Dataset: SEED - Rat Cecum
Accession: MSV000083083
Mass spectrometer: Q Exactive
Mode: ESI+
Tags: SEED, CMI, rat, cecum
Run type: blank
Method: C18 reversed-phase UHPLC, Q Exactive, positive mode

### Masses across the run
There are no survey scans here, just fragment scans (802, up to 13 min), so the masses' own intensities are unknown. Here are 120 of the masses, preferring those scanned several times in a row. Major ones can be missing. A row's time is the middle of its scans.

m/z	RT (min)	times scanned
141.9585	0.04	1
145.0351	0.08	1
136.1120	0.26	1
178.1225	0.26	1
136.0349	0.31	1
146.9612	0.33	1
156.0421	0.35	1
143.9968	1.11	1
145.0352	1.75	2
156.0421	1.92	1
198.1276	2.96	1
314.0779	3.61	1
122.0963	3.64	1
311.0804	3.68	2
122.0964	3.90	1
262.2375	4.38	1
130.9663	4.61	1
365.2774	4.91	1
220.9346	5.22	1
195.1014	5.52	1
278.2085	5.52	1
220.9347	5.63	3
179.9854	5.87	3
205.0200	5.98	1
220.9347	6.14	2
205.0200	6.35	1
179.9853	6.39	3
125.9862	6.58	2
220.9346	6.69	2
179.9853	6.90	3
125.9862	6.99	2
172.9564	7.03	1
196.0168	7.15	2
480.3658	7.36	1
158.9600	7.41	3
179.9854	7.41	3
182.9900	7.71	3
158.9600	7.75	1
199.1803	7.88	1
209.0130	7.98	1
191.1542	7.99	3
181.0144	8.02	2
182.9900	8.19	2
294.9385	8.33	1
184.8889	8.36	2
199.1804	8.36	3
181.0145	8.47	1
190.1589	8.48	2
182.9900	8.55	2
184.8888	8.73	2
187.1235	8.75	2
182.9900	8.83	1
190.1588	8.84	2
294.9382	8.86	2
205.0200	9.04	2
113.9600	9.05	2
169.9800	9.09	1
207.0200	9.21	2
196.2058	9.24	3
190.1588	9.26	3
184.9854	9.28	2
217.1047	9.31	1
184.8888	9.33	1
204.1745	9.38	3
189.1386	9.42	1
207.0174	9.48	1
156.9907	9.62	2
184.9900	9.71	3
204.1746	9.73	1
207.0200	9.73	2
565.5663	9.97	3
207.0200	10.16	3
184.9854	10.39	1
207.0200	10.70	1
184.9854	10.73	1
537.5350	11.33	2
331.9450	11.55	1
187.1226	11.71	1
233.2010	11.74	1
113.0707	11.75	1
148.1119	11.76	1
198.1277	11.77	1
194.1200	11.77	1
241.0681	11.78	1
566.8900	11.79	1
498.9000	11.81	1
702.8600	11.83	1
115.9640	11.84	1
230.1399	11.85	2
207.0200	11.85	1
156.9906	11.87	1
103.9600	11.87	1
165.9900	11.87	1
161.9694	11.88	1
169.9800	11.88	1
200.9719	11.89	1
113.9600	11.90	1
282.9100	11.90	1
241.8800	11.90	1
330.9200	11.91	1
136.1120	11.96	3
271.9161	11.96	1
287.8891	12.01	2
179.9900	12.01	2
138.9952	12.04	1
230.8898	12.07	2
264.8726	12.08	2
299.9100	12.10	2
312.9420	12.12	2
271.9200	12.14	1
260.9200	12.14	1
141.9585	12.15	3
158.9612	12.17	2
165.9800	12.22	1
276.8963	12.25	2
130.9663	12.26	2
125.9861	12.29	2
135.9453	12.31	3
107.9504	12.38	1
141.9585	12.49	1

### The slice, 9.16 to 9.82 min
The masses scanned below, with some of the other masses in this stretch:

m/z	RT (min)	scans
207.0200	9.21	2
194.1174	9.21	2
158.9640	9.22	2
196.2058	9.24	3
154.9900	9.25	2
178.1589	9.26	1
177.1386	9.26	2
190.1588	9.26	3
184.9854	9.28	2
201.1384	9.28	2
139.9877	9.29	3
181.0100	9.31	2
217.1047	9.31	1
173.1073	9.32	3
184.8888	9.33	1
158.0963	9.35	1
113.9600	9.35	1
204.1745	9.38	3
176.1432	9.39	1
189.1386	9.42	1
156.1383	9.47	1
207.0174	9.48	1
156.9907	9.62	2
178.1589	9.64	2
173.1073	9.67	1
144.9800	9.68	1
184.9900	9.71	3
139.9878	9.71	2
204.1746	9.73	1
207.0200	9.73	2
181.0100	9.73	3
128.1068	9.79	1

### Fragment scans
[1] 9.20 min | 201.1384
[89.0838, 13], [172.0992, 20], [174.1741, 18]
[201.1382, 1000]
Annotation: Ion C13H17N2+, likely [M+H]+ of C13H16N2; structure open.

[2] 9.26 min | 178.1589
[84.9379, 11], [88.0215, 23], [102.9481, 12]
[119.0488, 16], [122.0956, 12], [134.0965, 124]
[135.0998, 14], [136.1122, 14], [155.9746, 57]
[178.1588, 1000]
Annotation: Ion C12H20N+, likely [M+H]+ of C12H19N; structure open. Confidence 0.73.
Peaks:
  m/z 178.1588 precursor
  m/z 136.1122 C9H14N+ (loss of C3H6)
  m/z 134.0965 C9H12N+ (loss of C3H8)
  m/z 122.0956 C8H12N+ (loss of C4H8)

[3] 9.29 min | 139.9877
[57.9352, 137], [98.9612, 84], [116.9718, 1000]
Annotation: Likely inorganic or metal-containing ion. This scan alone may not settle the call. Confidence 0.78.

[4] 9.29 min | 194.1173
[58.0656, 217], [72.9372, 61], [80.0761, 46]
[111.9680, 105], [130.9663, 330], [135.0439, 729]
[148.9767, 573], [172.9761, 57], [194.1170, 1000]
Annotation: Ion C11H16NO2+, likely [M]+ of C11H16NO2; structure open.

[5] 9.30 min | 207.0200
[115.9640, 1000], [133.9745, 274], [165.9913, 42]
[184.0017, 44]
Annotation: Likely inorganic or metal-containing ion. This scan alone may not settle the call. Confidence 0.78.

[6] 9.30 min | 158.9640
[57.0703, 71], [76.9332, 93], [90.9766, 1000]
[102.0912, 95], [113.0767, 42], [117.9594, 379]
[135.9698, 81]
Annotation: Likely salt cluster ion. Confidence 0.80.

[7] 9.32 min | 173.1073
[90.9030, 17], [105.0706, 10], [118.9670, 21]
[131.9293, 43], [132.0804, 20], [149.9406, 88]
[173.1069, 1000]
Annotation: Likely inorganic or metal-containing ion. Confidence 0.80.

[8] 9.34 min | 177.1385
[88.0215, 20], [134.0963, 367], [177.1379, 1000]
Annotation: Ion C11H17N2+, likely [M+H]+ of C11H16N2; structure open. Confidence 0.87.
Peaks:
  m/z 177.1379 precursor
  m/z 134.0963 C9H12N+ (loss of C2H5N)

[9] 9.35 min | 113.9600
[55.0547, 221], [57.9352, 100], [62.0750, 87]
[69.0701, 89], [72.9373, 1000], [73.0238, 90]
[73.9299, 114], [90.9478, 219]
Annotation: Likely inorganic or metal-containing ion. Confidence 0.80.

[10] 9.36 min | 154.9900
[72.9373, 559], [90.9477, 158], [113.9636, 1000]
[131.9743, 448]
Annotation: Likely inorganic or metal-containing ion. Confidence 0.80.

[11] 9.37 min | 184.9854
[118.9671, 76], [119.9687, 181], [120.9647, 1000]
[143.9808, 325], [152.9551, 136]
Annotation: Likely inorganic or metal-containing ion. Confidence 0.80.

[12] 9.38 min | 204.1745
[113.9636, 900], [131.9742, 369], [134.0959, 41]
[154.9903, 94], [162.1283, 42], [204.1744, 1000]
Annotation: Tentative composition C14H22N+. This scan alone may not settle the call. Much of the strong signal is not assigned to this ion.

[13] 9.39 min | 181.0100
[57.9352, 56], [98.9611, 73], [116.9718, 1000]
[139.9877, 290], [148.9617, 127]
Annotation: Likely inorganic or metal-containing ion. Confidence 0.80.

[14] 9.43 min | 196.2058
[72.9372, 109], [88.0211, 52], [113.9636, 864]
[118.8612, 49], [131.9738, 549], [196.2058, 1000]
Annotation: Likely inorganic or metal-containing ion. Confidence 0.80.

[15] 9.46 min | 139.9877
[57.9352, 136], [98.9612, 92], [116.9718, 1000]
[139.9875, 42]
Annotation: Likely inorganic or metal-containing ion. Confidence 0.80.

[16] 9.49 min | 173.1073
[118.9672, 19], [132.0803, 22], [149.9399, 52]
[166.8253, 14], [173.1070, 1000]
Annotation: Tentative composition C11H13N2+. This scan alone may not settle the call.

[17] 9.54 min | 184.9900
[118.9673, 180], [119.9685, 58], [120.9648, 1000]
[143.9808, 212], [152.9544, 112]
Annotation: Likely inorganic or metal-containing ion. Confidence 0.80.

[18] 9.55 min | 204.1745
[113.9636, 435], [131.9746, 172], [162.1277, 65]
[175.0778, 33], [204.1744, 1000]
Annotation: Tentative composition C14H22N+. This scan alone may not settle the call.

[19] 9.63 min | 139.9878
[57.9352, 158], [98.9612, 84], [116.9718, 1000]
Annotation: Likely inorganic or metal-containing ion. Confidence 0.80.

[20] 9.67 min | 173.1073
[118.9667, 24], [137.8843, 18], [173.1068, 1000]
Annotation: Composition C11H13N2+; not identified further. This scan alone may not settle the call.

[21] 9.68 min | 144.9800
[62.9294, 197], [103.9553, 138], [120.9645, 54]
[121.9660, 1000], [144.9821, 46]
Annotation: Likely inorganic or metal-containing ion. This scan alone may not settle the call. Confidence 0.78.

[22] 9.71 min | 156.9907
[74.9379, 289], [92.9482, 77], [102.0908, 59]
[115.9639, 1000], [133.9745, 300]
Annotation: Likely inorganic or metal-containing ion. Confidence 0.80.

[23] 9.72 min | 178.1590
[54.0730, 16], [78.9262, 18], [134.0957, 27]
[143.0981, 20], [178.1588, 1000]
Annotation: Ion C12H20N+, likely [M+H]+ of C12H19N; structure open.

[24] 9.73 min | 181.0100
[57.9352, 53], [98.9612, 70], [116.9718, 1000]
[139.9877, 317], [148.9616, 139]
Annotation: Likely inorganic or metal-containing ion. Confidence 0.80.

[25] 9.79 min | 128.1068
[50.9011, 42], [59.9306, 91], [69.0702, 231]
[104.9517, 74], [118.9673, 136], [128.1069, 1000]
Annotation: Composition C7H14NO+; not identified further.

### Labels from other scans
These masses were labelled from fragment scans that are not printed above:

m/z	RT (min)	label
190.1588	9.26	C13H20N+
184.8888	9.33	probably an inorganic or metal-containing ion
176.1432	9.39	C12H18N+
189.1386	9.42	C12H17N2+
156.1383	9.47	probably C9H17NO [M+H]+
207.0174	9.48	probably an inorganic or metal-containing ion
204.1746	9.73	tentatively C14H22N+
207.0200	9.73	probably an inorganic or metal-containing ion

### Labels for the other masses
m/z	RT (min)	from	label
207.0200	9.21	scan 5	probably an inorganic or metal-containing ion
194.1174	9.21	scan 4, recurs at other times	probably C11H16NO2 [M]+ (perhaps background, or a peak's tail)
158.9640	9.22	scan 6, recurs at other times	probably a salt cluster ion (perhaps background, or a peak's tail)
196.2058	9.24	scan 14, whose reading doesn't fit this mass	unlabelled
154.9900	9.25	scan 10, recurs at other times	probably an inorganic or metal-containing ion (perhaps background, or a peak's tail)
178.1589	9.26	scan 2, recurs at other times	probably C12H19N [M+H]+ (perhaps background, or a peak's tail)
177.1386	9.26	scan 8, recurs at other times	probably C11H16N2 [M+H]+ (perhaps background, or a peak's tail)
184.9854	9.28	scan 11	probably an inorganic or metal-containing ion
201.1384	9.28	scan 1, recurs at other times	probably C13H16N2 [M+H]+ (perhaps background, or a peak's tail)
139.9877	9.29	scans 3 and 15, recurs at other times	probably an inorganic or metal-containing ion (perhaps background, or a peak's tail)
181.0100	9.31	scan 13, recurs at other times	probably an inorganic or metal-containing ion (perhaps background, or a peak's tail)
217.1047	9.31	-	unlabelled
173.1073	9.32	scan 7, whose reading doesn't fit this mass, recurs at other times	unlabelled (perhaps background, or a peak's tail)
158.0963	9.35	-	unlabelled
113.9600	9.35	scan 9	probably an inorganic or metal-containing ion
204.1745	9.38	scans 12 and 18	tentatively C14H22N+ (the spectrum may be mixed)
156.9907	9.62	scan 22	probably an inorganic or metal-containing ion
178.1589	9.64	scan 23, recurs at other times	probably C12H19N [M+H]+ (perhaps background, or a peak's tail)
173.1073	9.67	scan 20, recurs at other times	probably C11H13N2+ (perhaps background, or a peak's tail)
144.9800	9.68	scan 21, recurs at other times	probably an inorganic or metal-containing ion (perhaps background, or a peak's tail)
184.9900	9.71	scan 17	probably an inorganic or metal-containing ion
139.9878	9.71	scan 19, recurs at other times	probably an inorganic or metal-containing ion (perhaps background, or a peak's tail)
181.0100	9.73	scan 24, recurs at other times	probably an inorganic or metal-containing ion (perhaps background, or a peak's tail)
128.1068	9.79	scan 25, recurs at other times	probably C7H14NO+ (perhaps background, or a peak's tail)